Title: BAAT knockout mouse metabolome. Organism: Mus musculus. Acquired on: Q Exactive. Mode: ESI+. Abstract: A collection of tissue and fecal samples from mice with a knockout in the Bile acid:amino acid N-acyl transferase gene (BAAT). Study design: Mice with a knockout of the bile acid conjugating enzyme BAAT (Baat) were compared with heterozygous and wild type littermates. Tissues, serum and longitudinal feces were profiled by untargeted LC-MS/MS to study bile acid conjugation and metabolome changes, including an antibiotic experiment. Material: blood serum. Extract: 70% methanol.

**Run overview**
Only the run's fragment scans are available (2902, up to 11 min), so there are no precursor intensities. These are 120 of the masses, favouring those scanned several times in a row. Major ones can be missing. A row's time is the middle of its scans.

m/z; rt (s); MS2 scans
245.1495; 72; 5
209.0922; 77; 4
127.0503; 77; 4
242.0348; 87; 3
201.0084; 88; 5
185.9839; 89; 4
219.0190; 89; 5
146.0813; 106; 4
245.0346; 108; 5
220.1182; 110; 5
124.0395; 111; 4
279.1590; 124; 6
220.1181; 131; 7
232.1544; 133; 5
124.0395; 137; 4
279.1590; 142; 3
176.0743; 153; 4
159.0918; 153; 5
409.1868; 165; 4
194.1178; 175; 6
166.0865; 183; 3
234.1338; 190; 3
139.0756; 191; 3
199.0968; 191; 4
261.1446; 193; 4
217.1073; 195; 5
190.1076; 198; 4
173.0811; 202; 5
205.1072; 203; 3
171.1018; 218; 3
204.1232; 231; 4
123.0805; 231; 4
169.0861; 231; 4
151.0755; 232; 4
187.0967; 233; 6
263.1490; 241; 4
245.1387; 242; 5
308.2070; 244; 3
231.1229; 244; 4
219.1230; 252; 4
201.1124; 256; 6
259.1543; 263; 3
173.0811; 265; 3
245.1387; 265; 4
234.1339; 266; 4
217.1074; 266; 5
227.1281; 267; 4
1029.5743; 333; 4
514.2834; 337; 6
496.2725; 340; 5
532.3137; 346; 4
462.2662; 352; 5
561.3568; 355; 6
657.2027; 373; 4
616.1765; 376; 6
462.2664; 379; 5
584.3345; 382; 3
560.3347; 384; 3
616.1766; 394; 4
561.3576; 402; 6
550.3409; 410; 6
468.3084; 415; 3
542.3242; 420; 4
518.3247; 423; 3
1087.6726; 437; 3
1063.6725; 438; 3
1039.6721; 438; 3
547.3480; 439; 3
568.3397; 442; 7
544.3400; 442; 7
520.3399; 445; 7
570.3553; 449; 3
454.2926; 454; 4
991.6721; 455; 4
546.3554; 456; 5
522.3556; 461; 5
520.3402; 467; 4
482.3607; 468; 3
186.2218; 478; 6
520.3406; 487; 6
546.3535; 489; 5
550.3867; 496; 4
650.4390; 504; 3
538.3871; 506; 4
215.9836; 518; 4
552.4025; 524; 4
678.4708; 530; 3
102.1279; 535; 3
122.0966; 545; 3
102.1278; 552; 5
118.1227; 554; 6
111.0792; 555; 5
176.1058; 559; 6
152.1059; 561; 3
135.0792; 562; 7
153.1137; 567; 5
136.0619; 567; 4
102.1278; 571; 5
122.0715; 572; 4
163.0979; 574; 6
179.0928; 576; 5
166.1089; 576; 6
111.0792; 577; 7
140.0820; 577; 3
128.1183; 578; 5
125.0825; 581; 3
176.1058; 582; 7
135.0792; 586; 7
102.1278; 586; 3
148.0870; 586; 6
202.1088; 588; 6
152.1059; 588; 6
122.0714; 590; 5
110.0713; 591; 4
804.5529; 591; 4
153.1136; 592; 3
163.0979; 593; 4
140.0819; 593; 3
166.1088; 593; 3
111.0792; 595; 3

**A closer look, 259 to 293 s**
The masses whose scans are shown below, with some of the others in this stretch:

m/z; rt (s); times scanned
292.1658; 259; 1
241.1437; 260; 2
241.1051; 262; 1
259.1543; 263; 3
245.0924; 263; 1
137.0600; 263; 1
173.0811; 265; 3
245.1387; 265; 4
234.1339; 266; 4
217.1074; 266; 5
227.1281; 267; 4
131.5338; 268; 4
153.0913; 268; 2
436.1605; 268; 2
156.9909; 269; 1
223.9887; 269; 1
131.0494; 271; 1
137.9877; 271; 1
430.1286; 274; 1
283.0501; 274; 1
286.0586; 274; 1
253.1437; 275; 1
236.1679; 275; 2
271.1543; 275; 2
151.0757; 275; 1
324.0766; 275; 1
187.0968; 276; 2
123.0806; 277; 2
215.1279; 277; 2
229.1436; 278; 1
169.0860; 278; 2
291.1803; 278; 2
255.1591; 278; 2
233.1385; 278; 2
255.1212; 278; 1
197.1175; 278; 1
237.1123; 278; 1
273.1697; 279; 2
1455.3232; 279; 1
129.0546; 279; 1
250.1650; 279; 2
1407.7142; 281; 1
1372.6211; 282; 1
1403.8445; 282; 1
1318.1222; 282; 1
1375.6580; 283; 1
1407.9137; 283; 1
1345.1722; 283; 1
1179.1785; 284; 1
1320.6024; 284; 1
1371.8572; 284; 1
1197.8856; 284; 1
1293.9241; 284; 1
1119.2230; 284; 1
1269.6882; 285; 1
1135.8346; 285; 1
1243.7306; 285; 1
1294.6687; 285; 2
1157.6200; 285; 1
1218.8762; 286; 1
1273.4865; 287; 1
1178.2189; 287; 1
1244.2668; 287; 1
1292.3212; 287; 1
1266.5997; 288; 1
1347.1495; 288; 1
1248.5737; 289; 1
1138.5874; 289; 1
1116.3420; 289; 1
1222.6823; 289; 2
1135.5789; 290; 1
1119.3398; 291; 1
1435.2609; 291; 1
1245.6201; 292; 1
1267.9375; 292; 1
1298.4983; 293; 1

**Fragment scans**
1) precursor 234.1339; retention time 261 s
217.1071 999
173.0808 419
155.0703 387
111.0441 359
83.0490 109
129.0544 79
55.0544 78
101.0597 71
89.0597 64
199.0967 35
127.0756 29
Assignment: Composition C10H20NO5+; not identified further. Confidence 1.00.
Peak formulas, by exact mass:
217.1071 C10H17O5+ loss of NH3
173.0808 C8H13O4+ loss of C2H7NO
155.0703 C8H11O3+
129.0544 C6H9O3+
111.0441 C6H7O2+
101.0597 C5H9O2+
89.0597 C4H9O2+
83.0490 C5H7O+
55.0544 C4H7+

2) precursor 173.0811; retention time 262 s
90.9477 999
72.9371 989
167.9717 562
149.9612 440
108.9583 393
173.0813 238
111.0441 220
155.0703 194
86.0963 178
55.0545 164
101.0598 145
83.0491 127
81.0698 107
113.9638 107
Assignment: Neutral losses: H2O to 155.0703. Small ions: 155.0703 C8H11O3+, 111.0441 C6H7O2+, 101.0598 C5H9O2+, 83.0491 C5H7O+, 81.0698 C6H9+, 55.0545 C4H7+. Formula: undetermined. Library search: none.

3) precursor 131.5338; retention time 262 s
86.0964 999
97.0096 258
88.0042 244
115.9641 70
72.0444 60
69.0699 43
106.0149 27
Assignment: Formula: undetermined. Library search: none.

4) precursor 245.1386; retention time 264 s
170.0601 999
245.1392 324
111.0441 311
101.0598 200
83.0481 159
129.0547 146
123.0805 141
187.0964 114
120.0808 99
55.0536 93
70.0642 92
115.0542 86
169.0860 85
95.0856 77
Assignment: Composition C12H21O5+; not identified further. A better scan would help confirm this.

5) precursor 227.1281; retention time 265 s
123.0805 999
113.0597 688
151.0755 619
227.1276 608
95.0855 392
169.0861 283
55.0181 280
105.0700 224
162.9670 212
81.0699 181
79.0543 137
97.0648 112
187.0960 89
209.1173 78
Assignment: Composition C12H19O4+; not identified further. Confidence 1.00.
Peak formulas, by exact mass:
227.1276 C12H19O4+ precursor
209.1173 C12H17O3+ loss of H2O
187.0960 C9H15O4+ loss of C3H4
169.0861 C9H13O3+ loss of C3H6O
151.0755 C9H11O2+ loss of C3H8O2
123.0805 C8H11O+
113.0597 C6H9O2+
105.0700 C8H9+
97.0648 C6H9O+
95.0855 C7H11+
81.0699 C6H9+
79.0543 C6H7+
55.0181 C3H3O+

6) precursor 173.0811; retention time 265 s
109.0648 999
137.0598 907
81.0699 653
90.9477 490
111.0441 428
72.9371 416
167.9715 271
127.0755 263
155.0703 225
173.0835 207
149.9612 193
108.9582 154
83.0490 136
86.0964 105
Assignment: Neutral losses: H2O to 155.0703, 2 H2O to 137.0598, CH2O2 to 127.0755, CH2O2 + H2O to 109.0648. Small ions: 155.0703 C8H11O3+, 127.0755 C7H11O2+, 111.0441 C6H7O2+, 109.0648 C7H9O+, 83.0490 C5H7O+, 81.0699 C6H9+. Formula: undetermined. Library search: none.

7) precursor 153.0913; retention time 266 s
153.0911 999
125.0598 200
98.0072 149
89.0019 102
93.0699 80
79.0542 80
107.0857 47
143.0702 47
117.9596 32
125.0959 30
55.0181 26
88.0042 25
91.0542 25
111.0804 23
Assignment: Composition C9H13O2+; not identified further. Confidence 0.92.
Peak formulas, by exact mass:
153.0911 C9H13O2+ precursor
125.0959 C8H13O+ loss of CO
125.0598 C7H9O2+ loss of C2H4
111.0804 C7H11O+ loss of C2H2O
107.0857 C8H11+ loss of CH2O2
93.0699 C7H9+ loss of C2H4O2
91.0542 C7H7+ loss of C2H6O2
79.0542 C6H7+ loss of C3H6O2
55.0181 C3H3O+ loss of C6H10O

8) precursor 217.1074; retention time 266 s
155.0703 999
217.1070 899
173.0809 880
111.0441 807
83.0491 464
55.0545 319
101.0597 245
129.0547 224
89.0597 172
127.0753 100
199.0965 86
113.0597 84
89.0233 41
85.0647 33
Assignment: Composition C10H17O5+; not identified further. Confidence 0.99.
Peak formulas, by exact mass:
217.1070 C10H17O5+ precursor
199.0965 C10H15O4+ loss of H2O
173.0809 C8H13O4+ loss of C2H4O
155.0703 C8H11O3+ loss of C2H6O2
129.0547 C6H9O3+ loss of C4H8O2
127.0753 C7H11O2+ loss of C3H6O3
113.0597 C6H9O2+
111.0441 C6H7O2+
101.0597 C5H9O2+
89.0597 C4H9O2+
89.0233 C3H5O3+
83.0491 C5H7O+
55.0545 C4H7+

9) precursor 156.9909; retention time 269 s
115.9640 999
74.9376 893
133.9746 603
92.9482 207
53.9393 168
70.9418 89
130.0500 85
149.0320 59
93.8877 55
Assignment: Likely inorganic or metal-containing ion. Confidence 0.80.

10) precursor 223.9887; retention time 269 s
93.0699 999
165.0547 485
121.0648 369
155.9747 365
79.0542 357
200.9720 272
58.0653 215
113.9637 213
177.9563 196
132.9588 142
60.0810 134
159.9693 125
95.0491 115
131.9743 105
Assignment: Likely inorganic or metal-containing ion. A better scan would help confirm this. Confidence 0.78.

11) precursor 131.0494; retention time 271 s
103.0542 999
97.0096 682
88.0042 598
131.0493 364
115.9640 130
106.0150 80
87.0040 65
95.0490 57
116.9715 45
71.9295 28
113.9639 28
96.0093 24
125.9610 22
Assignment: [M+H-H2O]+ of C9H8O2; best candidate, uncertain: Cinnamic acid, O=C(O)C=Cc1ccccc1. Much of the strong signal is not assigned to this ion.

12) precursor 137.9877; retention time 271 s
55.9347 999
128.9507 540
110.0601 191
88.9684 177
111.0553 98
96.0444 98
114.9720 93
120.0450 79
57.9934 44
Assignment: Likely inorganic or metal-containing ion. Confidence 0.80.

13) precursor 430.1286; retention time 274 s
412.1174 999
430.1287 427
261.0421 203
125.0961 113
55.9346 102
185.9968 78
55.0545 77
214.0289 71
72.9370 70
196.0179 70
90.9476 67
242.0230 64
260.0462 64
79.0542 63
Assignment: Neutral losses: H2O to 412.1174. Small ions: 125.0961 C8H13O+, 79.0542 C6H7+, 55.0545 C4H7+. Ranked ion formulas (unconfirmed): C17H24N3O8S+ 0.33. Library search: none.

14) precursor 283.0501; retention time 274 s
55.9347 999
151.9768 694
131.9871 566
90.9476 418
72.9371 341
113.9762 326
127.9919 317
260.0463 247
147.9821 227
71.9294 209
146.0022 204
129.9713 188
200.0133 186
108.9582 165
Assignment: Likely inorganic or metal-containing ion. Confidence 0.80.

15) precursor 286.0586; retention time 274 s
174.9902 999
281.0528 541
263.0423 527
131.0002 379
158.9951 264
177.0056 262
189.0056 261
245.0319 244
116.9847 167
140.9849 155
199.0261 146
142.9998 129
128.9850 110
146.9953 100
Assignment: Reads as nickel adduct ion (NiC11H18NO4+). Confidence 0.62.

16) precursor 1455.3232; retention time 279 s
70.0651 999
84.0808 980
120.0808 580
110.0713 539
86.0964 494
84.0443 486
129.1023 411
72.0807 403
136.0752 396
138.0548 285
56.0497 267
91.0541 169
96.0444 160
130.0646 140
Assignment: Small ions: 138.0548 C7H8NO2+, 129.1023 C6H13N2O+, 120.0808 C8H10N+, 110.0713 C5H8N3+, 96.0444 C5H6NO+, 91.0541 C7H7+, 86.0964 C5H12N+, 84.0808 C5H10N+, 84.0443 C4H6NO+, 72.0807 C4H10N+, 70.0651 C4H8N+, 56.0497 C3H6N+. Formula: undetermined. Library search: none.

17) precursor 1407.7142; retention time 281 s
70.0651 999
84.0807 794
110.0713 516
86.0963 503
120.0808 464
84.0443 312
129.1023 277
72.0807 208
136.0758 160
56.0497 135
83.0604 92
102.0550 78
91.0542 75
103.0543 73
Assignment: Small ions: 136.0758 C8H10NO+, 129.1023 C6H13N2O+, 120.0808 C8H10N+, 110.0713 C5H8N3+, 103.0543 C8H7+, 102.0550 C4H8NO2+, 91.0542 C7H7+, 86.0963 C5H12N+, 84.0807 C5H10N+, 84.0443 C4H6NO+, 83.0604 C4H7N2+, 72.0807 C4H10N+, 70.0651 C4H8N+, 56.0497 C3H6N+. Formula: undetermined. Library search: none.

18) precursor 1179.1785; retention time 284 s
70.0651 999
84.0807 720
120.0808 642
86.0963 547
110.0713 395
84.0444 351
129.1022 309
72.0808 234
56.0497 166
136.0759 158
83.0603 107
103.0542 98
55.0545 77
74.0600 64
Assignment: Small ions: 136.0759 C8H10NO+, 129.1022 C6H13N2O+, 120.0808 C8H10N+, 110.0713 C5H8N3+, 103.0542 C8H7+, 86.0963 C5H12N+, 84.0807 C5H10N+, 84.0444 C4H6NO+, 83.0603 C4H7N2+, 74.0600 C3H8NO+, 72.0808 C4H10N+, 70.0651 C4H8N+, 56.0497 C3H6N+, 55.0545 C4H7+. Formula: undetermined. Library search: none.

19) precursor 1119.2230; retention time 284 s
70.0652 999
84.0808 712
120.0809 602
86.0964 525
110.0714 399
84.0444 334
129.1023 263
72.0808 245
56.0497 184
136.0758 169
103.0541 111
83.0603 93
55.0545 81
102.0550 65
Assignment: Small ions: 136.0758 C8H10NO+, 129.1023 C6H13N2O+, 120.0809 C8H10N+, 110.0714 C5H8N3+, 103.0541 C8H7+, 102.0550 C4H8NO2+, 86.0964 C5H12N+, 84.0808 C5H10N+, 84.0444 C4H6NO+, 83.0603 C4H7N2+, 72.0808 C4H10N+, 70.0652 C4H8N+, 56.0497 C3H6N+, 55.0545 C4H7+. Formula: undetermined. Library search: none.

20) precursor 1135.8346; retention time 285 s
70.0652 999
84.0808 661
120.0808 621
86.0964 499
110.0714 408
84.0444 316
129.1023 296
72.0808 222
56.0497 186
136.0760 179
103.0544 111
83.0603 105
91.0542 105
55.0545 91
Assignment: Small ions: 136.0760 C8H10NO+, 129.1023 C6H13N2O+, 120.0808 C8H10N+, 110.0714 C5H8N3+, 103.0544 C8H7+, 91.0542 C7H7+, 86.0964 C5H12N+, 84.0808 C5H10N+, 84.0444 C4H6NO+, 83.0603 C4H7N2+, 72.0808 C4H10N+, 70.0652 C4H8N+, 56.0497 C3H6N+, 55.0545 C4H7+. Formula: undetermined. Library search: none.

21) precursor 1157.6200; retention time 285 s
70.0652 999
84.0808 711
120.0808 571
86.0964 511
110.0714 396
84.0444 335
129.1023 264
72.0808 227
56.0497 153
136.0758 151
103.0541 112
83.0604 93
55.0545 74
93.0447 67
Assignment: Small ions: 136.0758 C8H10NO+, 129.1023 C6H13N2O+, 120.0808 C8H10N+, 110.0714 C5H8N3+, 103.0541 C8H7+, 93.0447 C5H5N2+, 86.0964 C5H12N+, 84.0808 C5H10N+, 84.0444 C4H6NO+, 83.0604 C4H7N2+, 72.0808 C4H10N+, 70.0652 C4H8N+, 56.0497 C3H6N+, 55.0545 C4H7+. Formula: undetermined. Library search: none.

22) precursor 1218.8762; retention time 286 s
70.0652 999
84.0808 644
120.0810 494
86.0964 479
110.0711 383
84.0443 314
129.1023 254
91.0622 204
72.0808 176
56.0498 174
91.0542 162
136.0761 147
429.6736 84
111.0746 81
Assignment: Small ions: 136.0761 C8H10NO+, 129.1023 C6H13N2O+, 120.0810 C8H10N+, 110.0711 C5H8N3+, 91.0542 C7H7+, 86.0964 C5H12N+, 84.0808 C5H10N+, 84.0443 C4H6NO+, 72.0808 C4H10N+, 70.0652 C4H8N+, 56.0498 C3H6N+. Formula: undetermined. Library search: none.

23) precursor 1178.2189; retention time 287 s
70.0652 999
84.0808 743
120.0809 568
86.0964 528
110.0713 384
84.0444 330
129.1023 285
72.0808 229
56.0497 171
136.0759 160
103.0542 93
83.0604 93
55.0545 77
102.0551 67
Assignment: Small ions: 136.0759 C8H10NO+, 129.1023 C6H13N2O+, 120.0809 C8H10N+, 110.0713 C5H8N3+, 103.0542 C8H7+, 102.0551 C4H8NO2+, 86.0964 C5H12N+, 84.0808 C5H10N+, 84.0444 C4H6NO+, 83.0604 C4H7N2+, 72.0808 C4H10N+, 70.0652 C4H8N+, 56.0497 C3H6N+, 55.0545 C4H7+. Formula: undetermined. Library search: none.

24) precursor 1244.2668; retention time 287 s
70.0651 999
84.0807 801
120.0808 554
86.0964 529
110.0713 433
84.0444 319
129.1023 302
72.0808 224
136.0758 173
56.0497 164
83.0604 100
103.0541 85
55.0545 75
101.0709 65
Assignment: Small ions: 136.0758 C8H10NO+, 129.1023 C6H13N2O+, 120.0808 C8H10N+, 110.0713 C5H8N3+, 103.0541 C8H7+, 101.0709 C4H9N2O+, 86.0964 C5H12N+, 84.0807 C5H10N+, 84.0444 C4H6NO+, 83.0604 C4H7N2+, 72.0808 C4H10N+, 70.0651 C4H8N+, 56.0497 C3H6N+, 55.0545 C4H7+. Formula: undetermined. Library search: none.

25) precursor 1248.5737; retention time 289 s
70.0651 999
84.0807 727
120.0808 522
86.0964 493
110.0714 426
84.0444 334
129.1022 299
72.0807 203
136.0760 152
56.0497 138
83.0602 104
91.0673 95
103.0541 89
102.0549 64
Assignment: Small ions: 136.0760 C8H10NO+, 129.1022 C6H13N2O+, 120.0808 C8H10N+, 110.0714 C5H8N3+, 103.0541 C8H7+, 102.0549 C4H8NO2+, 86.0964 C5H12N+, 84.0807 C5H10N+, 84.0444 C4H6NO+, 83.0602 C4H7N2+, 72.0807 C4H10N+, 70.0651 C4H8N+, 56.0497 C3H6N+. Formula: undetermined. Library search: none.

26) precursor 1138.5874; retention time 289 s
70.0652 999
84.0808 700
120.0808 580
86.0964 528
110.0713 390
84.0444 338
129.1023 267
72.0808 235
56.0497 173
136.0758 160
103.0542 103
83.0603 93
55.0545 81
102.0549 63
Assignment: Small ions: 136.0758 C8H10NO+, 129.1023 C6H13N2O+, 120.0808 C8H10N+, 110.0713 C5H8N3+, 103.0542 C8H7+, 102.0549 C4H8NO2+, 86.0964 C5H12N+, 84.0808 C5H10N+, 84.0444 C4H6NO+, 83.0603 C4H7N2+, 72.0808 C4H10N+, 70.0652 C4H8N+, 56.0497 C3H6N+, 55.0545 C4H7+. Formula: undetermined. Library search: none.

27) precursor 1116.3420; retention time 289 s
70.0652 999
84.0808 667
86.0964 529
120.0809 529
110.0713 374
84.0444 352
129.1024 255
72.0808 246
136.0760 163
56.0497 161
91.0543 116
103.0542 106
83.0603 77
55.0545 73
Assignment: Small ions: 136.0760 C8H10NO+, 129.1024 C6H13N2O+, 120.0809 C8H10N+, 110.0713 C5H8N3+, 103.0542 C8H7+, 91.0543 C7H7+, 86.0964 C5H12N+, 84.0808 C5H10N+, 84.0444 C4H6NO+, 83.0603 C4H7N2+, 72.0808 C4H10N+, 70.0652 C4H8N+, 56.0497 C3H6N+, 55.0545 C4H7+. Formula: undetermined. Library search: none.

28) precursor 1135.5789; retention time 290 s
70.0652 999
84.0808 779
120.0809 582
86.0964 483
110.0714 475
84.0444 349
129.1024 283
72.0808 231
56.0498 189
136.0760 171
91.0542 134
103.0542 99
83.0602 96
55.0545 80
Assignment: Small ions: 136.0760 C8H10NO+, 129.1024 C6H13N2O+, 120.0809 C8H10N+, 110.0714 C5H8N3+, 103.0542 C8H7+, 91.0542 C7H7+, 86.0964 C5H12N+, 84.0808 C5H10N+, 84.0444 C4H6NO+, 83.0602 C4H7N2+, 72.0808 C4H10N+, 70.0652 C4H8N+, 56.0498 C3H6N+, 55.0545 C4H7+. Formula: undetermined. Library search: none.

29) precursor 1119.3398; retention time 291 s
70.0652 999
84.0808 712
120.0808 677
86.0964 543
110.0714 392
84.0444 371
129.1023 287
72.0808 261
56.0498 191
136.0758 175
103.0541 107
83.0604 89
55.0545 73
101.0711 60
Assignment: Small ions: 136.0758 C8H10NO+, 129.1023 C6H13N2O+, 120.0808 C8H10N+, 110.0714 C5H8N3+, 103.0541 C8H7+, 101.0711 C4H9N2O+, 86.0964 C5H12N+, 84.0808 C5H10N+, 84.0444 C4H6NO+, 83.0604 C4H7N2+, 72.0808 C4H10N+, 70.0652 C4H8N+, 56.0498 C3H6N+, 55.0545 C4H7+. Formula: undetermined. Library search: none.

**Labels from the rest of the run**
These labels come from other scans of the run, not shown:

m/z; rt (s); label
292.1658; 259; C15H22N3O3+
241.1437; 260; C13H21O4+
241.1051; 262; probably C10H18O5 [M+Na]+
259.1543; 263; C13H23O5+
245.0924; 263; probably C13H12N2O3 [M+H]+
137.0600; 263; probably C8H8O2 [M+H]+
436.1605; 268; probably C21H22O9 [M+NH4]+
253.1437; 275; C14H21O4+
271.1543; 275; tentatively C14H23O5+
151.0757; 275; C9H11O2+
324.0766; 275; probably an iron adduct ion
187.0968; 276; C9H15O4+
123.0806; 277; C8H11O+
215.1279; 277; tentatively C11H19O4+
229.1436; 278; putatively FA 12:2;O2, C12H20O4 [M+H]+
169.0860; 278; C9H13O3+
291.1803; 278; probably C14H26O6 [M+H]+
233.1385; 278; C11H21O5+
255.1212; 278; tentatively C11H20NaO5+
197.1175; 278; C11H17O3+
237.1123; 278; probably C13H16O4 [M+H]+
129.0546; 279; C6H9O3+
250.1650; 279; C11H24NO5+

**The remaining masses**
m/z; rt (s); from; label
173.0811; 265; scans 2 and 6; unassigned
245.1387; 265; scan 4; probably C12H21O5+
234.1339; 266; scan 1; C10H20NO5+
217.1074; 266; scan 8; C10H17O5+
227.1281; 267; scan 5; C12H19O4+
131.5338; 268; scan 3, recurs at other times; unassigned (perhaps background, or a peak's tail)
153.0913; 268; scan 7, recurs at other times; C9H13O2+ (perhaps background, or a peak's tail)
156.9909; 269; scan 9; probably an inorganic or metal-containing ion
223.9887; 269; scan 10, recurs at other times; probably an inorganic or metal-containing ion (perhaps background, or a peak's tail)
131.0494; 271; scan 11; tentatively Cinnamic acid, C9H8O2 [M+H-H2O]+ (the spectrum may be mixed)
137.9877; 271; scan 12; probably an inorganic or metal-containing ion
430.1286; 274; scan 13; unassigned
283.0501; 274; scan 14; probably an inorganic or metal-containing ion
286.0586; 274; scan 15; probably a nickel adduct ion
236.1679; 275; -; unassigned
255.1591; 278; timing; probably [M+H-2H2O]+ of the molecule that gives 291.1803 (C14H26O6)
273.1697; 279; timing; probably [M+H-H2O]+ of the molecule that gives 291.1803 (C14H26O6)
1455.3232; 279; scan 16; unassigned
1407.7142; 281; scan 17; unassigned
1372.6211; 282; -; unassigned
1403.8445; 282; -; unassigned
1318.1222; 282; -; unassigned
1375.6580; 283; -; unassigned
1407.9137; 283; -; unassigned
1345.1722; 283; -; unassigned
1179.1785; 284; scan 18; unassigned
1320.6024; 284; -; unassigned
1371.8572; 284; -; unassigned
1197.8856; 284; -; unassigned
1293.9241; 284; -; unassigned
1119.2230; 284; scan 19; unassigned
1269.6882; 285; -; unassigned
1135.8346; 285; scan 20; unassigned
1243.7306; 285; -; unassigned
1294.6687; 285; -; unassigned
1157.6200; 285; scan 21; unassigned
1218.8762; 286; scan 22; unassigned
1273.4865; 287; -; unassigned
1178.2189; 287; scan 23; unassigned
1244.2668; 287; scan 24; unassigned
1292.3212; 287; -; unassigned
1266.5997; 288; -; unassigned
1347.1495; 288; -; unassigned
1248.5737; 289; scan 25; unassigned
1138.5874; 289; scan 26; unassigned
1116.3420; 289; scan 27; unassigned
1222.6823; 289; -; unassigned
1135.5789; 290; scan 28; unassigned
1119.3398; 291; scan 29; unassigned
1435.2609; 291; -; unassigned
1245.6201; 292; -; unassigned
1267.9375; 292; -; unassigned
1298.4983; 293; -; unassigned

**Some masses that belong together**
- At 278 s, 3 masses probably come from one molecule, C14H26O6: 291.1803 [M+H]+, 273.1697 [M+H-H2O]+ and 255.1591 [M+H-2H2O]+.